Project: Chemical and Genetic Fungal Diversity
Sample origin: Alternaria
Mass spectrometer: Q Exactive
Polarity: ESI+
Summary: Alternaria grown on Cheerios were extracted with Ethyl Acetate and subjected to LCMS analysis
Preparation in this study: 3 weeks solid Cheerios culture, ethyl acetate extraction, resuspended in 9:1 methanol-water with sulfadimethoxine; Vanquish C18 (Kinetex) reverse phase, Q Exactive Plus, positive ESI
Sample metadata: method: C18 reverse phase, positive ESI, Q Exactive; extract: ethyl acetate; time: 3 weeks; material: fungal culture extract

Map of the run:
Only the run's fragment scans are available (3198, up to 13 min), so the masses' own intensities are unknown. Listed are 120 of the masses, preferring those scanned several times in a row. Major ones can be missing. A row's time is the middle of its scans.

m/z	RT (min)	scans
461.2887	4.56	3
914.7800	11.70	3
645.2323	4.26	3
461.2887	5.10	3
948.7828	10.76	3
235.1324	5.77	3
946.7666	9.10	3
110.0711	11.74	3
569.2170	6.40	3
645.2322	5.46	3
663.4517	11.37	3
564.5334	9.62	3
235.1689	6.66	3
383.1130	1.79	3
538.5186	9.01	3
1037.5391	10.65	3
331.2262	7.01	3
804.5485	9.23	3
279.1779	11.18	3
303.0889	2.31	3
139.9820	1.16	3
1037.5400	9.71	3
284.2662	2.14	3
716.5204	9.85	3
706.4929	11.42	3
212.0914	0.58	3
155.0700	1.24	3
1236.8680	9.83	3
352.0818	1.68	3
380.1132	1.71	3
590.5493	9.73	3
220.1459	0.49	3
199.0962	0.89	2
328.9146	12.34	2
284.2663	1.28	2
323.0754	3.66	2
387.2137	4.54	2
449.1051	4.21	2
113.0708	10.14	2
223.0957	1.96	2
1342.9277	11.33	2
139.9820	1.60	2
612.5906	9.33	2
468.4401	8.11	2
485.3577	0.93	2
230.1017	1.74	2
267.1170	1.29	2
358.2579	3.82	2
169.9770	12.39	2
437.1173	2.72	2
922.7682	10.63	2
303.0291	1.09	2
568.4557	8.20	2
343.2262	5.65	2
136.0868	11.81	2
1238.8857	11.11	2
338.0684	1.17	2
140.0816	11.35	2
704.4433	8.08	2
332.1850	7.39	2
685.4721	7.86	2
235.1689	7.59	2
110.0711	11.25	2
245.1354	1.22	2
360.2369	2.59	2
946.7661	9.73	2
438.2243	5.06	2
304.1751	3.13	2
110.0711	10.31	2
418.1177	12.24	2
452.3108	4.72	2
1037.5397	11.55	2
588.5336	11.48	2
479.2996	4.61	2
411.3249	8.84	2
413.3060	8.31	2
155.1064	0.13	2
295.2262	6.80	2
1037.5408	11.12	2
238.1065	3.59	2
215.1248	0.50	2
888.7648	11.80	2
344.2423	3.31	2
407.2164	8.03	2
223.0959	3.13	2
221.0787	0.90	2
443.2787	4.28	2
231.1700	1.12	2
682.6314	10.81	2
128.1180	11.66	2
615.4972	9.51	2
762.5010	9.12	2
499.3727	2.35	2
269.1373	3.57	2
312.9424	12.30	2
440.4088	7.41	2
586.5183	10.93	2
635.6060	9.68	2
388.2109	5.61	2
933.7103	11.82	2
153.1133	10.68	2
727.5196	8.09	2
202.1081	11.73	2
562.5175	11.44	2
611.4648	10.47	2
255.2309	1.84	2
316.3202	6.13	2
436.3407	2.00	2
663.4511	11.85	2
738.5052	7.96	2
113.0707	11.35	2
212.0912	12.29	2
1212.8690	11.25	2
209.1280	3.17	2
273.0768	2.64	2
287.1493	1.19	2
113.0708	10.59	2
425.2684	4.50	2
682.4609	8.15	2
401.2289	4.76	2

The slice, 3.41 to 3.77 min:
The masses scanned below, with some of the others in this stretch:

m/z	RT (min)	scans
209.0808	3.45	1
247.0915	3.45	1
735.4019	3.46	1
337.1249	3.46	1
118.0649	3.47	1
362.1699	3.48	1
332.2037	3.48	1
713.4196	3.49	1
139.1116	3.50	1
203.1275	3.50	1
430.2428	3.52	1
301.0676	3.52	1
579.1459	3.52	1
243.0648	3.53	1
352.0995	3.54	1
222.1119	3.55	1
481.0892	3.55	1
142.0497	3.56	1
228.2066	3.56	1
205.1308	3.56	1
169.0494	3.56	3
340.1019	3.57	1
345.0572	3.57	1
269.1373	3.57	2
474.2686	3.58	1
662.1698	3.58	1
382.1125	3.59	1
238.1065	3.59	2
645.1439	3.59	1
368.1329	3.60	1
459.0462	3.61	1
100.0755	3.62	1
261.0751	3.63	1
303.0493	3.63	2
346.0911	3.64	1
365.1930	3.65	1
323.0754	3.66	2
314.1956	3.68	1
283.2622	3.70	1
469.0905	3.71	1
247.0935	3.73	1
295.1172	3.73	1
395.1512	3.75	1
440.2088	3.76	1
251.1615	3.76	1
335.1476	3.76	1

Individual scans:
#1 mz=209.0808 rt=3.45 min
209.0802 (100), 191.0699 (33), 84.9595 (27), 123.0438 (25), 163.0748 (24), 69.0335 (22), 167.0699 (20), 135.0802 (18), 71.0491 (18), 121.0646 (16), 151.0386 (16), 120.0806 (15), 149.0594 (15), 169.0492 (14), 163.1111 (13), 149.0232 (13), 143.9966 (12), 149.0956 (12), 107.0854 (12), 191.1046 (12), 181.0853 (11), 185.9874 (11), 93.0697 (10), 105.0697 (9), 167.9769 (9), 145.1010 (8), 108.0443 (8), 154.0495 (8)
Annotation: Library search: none. Formula: undetermined. Mass differences fit H2O to 191.0699, C2H2O to 167.0699, CH2O2 to 163.0748, C2H2O3 to 135.0802. Small ions: 169.0492 C8H9O4+, 154.0495 C7H8NO3+, 149.0956 C10H13O+, 135.0802 C9H11O+, 123.0438 C7H7O2+, 121.0646 C8H9O+, 107.0854 C8H11+, 105.0697 C8H9+, 93.0697 C7H9+, 71.0491 C4H7O+, 69.0335 C4H5O+.

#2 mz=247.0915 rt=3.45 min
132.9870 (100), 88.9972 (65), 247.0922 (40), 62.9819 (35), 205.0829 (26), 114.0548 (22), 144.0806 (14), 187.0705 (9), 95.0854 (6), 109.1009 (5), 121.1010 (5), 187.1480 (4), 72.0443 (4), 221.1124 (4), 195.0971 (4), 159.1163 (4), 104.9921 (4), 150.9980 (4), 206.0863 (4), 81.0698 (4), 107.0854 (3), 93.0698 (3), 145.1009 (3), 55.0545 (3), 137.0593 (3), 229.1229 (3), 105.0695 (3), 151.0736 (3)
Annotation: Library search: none. Formula: undetermined. Small ions: 144.0806 C10H10N+, 114.0548 C5H8NO2+, 95.0854 C7H11+.

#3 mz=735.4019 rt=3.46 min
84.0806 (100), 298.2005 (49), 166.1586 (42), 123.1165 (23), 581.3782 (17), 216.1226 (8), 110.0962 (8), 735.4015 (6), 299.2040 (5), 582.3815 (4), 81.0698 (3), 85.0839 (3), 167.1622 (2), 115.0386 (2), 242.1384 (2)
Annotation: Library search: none. Formula: undetermined. Small ions: 166.1586 C11H20N+, 123.1165 C9H15+, 110.0962 C7H12N+, 84.0806 C5H10N+.

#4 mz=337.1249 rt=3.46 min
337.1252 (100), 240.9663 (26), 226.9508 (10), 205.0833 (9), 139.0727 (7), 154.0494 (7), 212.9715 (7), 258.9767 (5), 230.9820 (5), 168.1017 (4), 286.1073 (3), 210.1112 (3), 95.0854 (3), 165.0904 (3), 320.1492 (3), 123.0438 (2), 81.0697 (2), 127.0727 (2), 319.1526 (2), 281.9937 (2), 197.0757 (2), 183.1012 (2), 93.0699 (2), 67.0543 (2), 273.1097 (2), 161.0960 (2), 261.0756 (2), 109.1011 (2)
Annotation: Best ion formula, uncertain: C15H22NaO7+. This ion alone may not settle the call.

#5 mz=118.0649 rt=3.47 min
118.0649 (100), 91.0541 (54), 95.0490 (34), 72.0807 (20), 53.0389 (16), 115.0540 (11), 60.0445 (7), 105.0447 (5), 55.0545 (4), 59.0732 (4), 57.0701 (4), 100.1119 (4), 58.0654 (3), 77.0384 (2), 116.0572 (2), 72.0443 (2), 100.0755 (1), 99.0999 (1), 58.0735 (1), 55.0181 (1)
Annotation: The ion is C8H8N+. A better scan would help confirm this.

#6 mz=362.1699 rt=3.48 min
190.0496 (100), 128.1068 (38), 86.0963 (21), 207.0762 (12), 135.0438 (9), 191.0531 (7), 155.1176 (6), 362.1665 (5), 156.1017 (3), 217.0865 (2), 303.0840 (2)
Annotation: Best ion formula, uncertain: C18H24N3O5+.
Peaks:
- m/z 362.1665 C18H24N3O5+ precursor
- m/z 207.0762 C10H11N2O3+
- m/z 190.0496 C10H8NO3+
- m/z 155.1176 C8H15N2O+
- m/z 135.0438 C8H7O2+
- m/z 128.1068 C7H14NO+
- m/z 86.0963 C5H12N+

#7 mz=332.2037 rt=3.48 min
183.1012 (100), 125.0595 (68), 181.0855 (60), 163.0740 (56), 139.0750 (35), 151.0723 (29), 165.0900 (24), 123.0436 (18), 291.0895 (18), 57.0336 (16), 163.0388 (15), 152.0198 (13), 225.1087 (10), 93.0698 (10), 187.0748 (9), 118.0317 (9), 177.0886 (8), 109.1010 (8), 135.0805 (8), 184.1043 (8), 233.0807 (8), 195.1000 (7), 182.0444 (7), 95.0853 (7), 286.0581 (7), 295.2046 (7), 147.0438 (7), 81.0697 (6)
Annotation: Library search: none. Formula: undetermined. Small ions: 135.0805 C9H11O+, 125.0595 C7H9O2+, 123.0436 C7H7O2+, 109.1010 C8H13+, 95.0853 C7H11+, 93.0698 C7H9+, 81.0697 C6H9+, 57.0336 C3H5O+.

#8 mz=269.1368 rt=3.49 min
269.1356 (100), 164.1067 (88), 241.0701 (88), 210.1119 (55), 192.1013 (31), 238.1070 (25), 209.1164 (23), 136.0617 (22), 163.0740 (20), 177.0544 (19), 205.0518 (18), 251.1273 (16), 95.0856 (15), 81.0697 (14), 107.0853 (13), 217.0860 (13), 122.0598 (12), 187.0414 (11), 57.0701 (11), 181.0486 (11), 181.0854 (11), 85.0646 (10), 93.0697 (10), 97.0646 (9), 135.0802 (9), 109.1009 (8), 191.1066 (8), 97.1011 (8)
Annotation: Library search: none. Formula: undetermined. Mass differences fit H2O to 251.1273, C2H4O2 to 209.1164, C6H10O5 to 107.0853. Small ions: 164.1067 C10H14NO+, 136.0617 C5H6N5+, 135.0802 C9H11O+, 122.0598 C7H8NO+, 109.1009 C8H13+, 107.0853 C8H11+, 97.1011 C7H13+, 97.0646 C6H9O+, 95.0856 C7H11+, 93.0697 C7H9+, 85.0646 C5H9O+, 81.0697 C6H9+, 57.0701 C4H9+.

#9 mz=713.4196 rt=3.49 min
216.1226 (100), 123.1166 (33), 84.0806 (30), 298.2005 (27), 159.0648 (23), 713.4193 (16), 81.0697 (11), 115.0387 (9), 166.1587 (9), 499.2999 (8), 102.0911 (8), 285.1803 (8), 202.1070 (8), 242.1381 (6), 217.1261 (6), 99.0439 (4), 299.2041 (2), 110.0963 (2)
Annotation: Best ion formula, uncertain: C36H61N2O12+.
Peaks:
- m/z 713.4193 C36H61N2O12+ precursor
- m/z 499.2999 C25H43N2O8+
- m/z 298.2005 C16H28NO4+
- m/z 285.1803 C14H25N2O4+
- m/z 242.1381 C12H20NO4+
- m/z 216.1226 C10H18NO4+
- m/z 202.1070 C9H16NO4+
- m/z 166.1587 C11H20N+
- m/z 159.0648 C7H11O4+
- m/z 123.1166 C9H15+
- m/z 115.0387 C5H7O3+
- m/z 102.0911 C5H12NO+
- m/z 84.0806 C5H10N+
- m/z 81.0697 C6H9+

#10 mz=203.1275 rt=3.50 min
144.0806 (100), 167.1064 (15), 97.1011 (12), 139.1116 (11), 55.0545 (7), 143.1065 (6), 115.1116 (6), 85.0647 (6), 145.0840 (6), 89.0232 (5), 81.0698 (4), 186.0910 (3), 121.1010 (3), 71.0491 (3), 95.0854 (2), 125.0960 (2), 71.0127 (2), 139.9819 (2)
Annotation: C10H19O4+; most likely C10H18O4 as [M+H]+. No structure assigned. Much of the strong signal is not assigned to this ion.

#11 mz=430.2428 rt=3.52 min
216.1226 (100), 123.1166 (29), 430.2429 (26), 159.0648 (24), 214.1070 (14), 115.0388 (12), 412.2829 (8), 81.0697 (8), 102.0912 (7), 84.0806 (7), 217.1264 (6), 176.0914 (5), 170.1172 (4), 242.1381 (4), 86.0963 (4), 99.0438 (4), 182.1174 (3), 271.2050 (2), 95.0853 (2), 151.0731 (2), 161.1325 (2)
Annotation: Likely COC(=O)CCC(=O)OCCN1C(C)(C)CC(OC(=O)CCC(=O)OC)CC1(C)C (C21H35NO8, [M+H]+). Likely class: Carboxylic acids and derivatives.
Peaks:
- m/z 430.2429 C21H36NO8+ precursor
- m/z 242.1381 C12H20NO4+
- m/z 216.1226 C10H18NO4+
- m/z 214.1070 C10H16NO4+
- m/z 176.0914 C7H14NO4+
- m/z 170.1172 C9H16NO2+
- m/z 159.0648 C7H11O4+ (piece *CCOC(=O)CCC(=O)OC)
- m/z 123.1166 C9H15+
- m/z 115.0388 C5H7O3+ (piece *C(=O)CCC(=O)OC)
- m/z 102.0912 C5H12NO+
- m/z 86.0963 C5H12N+
- m/z 84.0806 C5H10N+ tetrahydropyridinium (piperidine type)
- m/z 81.0697 C6H9+
Possible structures for C21H35NO8 [M+H]+ (probability):
- COC(=O)CCC(=O)OCCN1C(C)(C)CC(OC(=O)CCC(=O)OC)CC1(C)C, p=0.76
- something else, p=0.24

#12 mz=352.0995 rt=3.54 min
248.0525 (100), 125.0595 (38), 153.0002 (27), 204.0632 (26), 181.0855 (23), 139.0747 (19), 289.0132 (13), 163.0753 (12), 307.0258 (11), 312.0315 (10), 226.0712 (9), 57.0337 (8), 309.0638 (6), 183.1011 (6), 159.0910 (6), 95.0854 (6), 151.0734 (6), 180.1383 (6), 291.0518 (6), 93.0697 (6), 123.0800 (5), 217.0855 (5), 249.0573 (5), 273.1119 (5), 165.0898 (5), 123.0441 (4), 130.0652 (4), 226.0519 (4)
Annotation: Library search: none. Ranked ion formulas (unconfirmed): C14H19NNaO8+, score 0.25; C20H18NO3S+, score 0.23. Small ions: 159.0910 C10H11N2+, 125.0595 C7H9O2+, 123.0800 C8H11O+, 95.0854 C7H11+, 93.0697 C7H9+, 57.0337 C3H5O+.

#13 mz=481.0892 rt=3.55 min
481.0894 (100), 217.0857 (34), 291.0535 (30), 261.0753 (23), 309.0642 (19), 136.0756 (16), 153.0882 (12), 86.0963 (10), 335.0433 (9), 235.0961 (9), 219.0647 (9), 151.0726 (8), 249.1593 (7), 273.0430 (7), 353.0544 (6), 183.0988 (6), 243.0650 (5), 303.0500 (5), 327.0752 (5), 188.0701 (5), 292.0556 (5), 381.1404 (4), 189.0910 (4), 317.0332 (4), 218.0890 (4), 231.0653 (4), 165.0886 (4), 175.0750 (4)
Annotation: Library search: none. Formula: undetermined. Small ions: 136.0756 C8H10NO+, 86.0963 C5H12N+.

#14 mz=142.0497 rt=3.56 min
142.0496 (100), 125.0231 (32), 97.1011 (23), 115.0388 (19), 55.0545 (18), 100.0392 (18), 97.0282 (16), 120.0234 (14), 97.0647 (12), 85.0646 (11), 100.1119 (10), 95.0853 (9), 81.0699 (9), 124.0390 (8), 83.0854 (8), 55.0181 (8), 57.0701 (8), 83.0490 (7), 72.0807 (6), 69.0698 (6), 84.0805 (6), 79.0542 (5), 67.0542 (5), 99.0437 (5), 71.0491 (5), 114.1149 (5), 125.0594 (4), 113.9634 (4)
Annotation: Best ion formula, uncertain: C6H8NO3+. A better scan would help confirm this.
Peaks:
- m/z 142.0496 C6H8NO3+ precursor
- m/z 125.0231 C6H5O3+ (NH3 lost)
- m/z 124.0390 C6H6NO2+ (H2O lost)
- m/z 115.0388 C5H7O3+ (HCN lost)
- m/z 100.0392 C4H6NO2+ (C2H2O lost)
- m/z 99.0437 C5H7O2+ (HNCO lost)
- m/z 97.0282 C5H5O2+ (CH3NO lost)
- m/z 83.0490 C5H7O+ (CHNO2 lost)
- m/z 71.0491 C4H7O+ (C2HNO2 lost)
- m/z 67.0542 C5H7+ (CHNO3 lost)
- m/z 55.0545 C4H7+ (C2HNO3 lost)
- m/z 55.0181 C3H3O+ (C3H5NO2 lost)

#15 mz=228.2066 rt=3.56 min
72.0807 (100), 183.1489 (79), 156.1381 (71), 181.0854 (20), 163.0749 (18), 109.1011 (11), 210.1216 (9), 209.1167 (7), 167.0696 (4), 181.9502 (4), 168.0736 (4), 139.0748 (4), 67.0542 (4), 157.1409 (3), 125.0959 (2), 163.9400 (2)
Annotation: The ion is C12H26N3O+. A better scan would help confirm this.
Peaks:
- m/z 183.1489 C10H19N2O+ (C2H7N lost)
- m/z 156.1381 C9H18NO+ (C3H8N2 lost)
- m/z 109.1011 C8H13+
- m/z 72.0807 C4H10N+

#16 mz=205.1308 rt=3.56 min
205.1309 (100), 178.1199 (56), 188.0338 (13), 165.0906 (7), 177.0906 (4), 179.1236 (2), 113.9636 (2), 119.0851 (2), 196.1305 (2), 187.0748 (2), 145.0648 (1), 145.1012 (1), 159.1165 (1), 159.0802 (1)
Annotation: The ion is C10H18N2NaO+. A better scan would help confirm this.
Peaks:
- m/z 205.1309 C10H18N2NaO+ precursor
- m/z 178.1199 C9H17NNaO+ (HCN lost)

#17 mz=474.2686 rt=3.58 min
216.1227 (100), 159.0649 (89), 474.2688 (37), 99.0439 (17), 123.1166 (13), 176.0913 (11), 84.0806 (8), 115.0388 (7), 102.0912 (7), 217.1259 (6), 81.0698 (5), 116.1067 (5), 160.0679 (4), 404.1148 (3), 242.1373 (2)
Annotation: Best ion formula, uncertain: C23H40NO9+. A better scan would help confirm this.
Peaks:
- m/z 474.2688 C23H40NO9+ precursor
- m/z 216.1227 C10H18NO4+
- m/z 176.0913 C7H14NO4+
- m/z 159.0649 C7H11O4+
- m/z 123.1166 C9H15+
- m/z 116.1067 C6H14NO+
- m/z 115.0388 C5H7O3+
- m/z 102.0912 C5H12NO+
- m/z 99.0439 C5H7O2+
- m/z 84.0806 C5H10N+
- m/z 81.0698 C6H9+

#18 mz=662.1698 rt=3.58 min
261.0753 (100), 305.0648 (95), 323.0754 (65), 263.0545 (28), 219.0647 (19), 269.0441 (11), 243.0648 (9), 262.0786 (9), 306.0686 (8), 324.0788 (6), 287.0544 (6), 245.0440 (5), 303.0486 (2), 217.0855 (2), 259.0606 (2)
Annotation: C30H32NO16+; most likely C15H14O8 as [2M+NH4]+. No structure assigned. This ion alone may not settle the call.
Peaks:
- m/z 323.0754 C15H15O8+
- m/z 305.0648 C15H13O7+
- m/z 287.0544 C15H11O6+
- m/z 269.0441 C15H9O5+
- m/z 263.0545 C13H11O6+
- m/z 261.0753 C14H13O5+
- m/z 245.0440 C13H9O5+
- m/z 243.0648 C14H11O4+
- m/z 219.0647 C12H11O4+

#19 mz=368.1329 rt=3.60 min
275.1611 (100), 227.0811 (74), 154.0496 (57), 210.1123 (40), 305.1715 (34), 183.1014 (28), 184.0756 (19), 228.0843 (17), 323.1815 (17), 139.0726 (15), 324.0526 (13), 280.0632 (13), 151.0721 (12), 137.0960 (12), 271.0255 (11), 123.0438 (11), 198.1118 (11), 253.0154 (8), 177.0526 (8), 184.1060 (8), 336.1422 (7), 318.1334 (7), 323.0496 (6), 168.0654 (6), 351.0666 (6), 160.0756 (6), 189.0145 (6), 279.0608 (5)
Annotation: Best ion formula, uncertain: C17H22NO8+. A better scan would help confirm this.

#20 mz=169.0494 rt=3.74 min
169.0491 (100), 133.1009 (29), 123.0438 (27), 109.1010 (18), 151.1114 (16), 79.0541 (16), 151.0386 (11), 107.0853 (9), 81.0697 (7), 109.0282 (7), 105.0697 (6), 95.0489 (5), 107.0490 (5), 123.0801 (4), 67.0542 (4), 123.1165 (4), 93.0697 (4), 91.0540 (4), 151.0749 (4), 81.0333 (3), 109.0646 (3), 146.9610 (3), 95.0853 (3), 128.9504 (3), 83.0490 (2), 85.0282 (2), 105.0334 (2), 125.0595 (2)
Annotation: C8H9O4+; most likely C8H8O4 as [M+H]+. No structure assigned.
Peaks:
- m/z 169.0491 C8H9O4+ precursor
- m/z 151.0386 C8H7O3+ (H2O lost)
- m/z 125.0595 C7H9O2+ (CO2 lost)
- m/z 123.0438 C7H7O2+ (CH2O2 lost)
- m/z 109.0282 C6H5O2+ (C2H4O2 lost)
- m/z 107.0490 C7H7O+ (CH2O3 lost)
- m/z 105.0334 C7H5O+ (CH2O2 + H2O lost)
- m/z 95.0489 C6H7O+ (C2H2O3 lost)
- m/z 91.0540 C7H7+ (CH2O4 lost)
- m/z 85.0282 C4H5O2+ (C4H4O2 lost)
- m/z 83.0490 C5H7O+ (C3H2O3 lost)
- m/z 81.0697 C6H9+ (C2O4 lost)
- m/z 81.0333 C5H5O+ (C3H4O3 lost)
- m/z 79.0541 C6H7+ (C2H2O4 lost)
- m/z 67.0542 C5H7+
Possible structures for C8H8O4 [M+H]+ (probability):
- Norcantharidin, O=C1OC(=O)C2C3CCC(O3)C12, p=0.13
- something else, p=0.87

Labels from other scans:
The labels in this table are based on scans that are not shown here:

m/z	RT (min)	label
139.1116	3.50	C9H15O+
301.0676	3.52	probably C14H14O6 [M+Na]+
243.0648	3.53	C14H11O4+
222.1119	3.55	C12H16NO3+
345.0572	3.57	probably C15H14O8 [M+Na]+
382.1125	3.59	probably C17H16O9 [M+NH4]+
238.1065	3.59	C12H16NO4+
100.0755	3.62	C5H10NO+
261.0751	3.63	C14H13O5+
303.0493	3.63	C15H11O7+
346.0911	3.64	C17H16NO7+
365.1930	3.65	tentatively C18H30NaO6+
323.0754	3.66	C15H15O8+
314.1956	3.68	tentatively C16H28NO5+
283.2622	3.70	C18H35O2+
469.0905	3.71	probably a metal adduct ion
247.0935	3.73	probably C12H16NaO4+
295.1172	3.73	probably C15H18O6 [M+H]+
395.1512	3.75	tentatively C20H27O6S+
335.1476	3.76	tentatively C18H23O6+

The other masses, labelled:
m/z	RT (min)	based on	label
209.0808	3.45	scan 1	unknown
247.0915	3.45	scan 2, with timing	probably [M+2Na-H]+ of the molecule that gives 203.1275 (C10H18O4)
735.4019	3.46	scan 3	unknown
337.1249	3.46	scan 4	tentatively C15H22NaO7+
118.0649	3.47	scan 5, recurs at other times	probably C8H8N+ (perhaps background, or a peak's tail)
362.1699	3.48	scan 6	tentatively C18H24N3O5+
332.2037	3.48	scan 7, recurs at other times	unknown (perhaps background, or a peak's tail)
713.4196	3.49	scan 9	tentatively C36H61N2O12+
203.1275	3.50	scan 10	probably C10H18O4 [M+H]+ (the spectrum may be mixed)
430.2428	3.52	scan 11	likely COC(=O)CCC(=O)OCCN1C(C)(C)CC(OC(=O)CCC(=O)OC)CC1(C)C, C21H35NO8 [M+H]+, usually a lab contaminant
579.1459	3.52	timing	probably [2M+Na]+ of the molecule that gives 301.0676 (C14H14O6)
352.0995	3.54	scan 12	unknown
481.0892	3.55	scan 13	unknown
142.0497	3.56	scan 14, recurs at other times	tentatively C6H8NO3+ (perhaps background, or a peak's tail)
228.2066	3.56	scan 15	probably C12H26N3O+
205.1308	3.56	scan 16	probably C10H18N2NaO+
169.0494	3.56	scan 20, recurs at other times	probably C8H8O4 [M+H]+ (perhaps background, or a peak's tail)
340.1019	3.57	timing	probably [M+NH4]+ of the molecule that gives 345.0572 (C15H14O8)
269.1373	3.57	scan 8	unknown
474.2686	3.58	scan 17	tentatively C23H40NO9+
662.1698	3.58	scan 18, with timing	probably [2M+NH4]+ of the molecule that gives 345.0572 (C15H14O8)
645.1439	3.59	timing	probably [2M+H]+ of the molecule that gives 345.0572 (C15H14O8)
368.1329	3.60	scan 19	tentatively C17H22NO8+
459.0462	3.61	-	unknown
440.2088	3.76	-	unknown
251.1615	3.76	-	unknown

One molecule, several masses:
- At 3.50 min, 2 masses probably come from one molecule, C10H18O4: 203.1275 [M+H]+ and 247.0915 [M+2Na-H]+.
- At 3.52 min, 2 masses probably come from one molecule, C14H14O6: 301.0676 [M+Na]+ and 579.1459 [2M+Na]+.
- At 3.57 min, 4 masses probably come from one molecule, C15H14O8: 345.0572 [M+Na]+, 340.1019 [M+NH4]+, 645.1439 [2M+H]+ and 662.1698 [2M+NH4]+.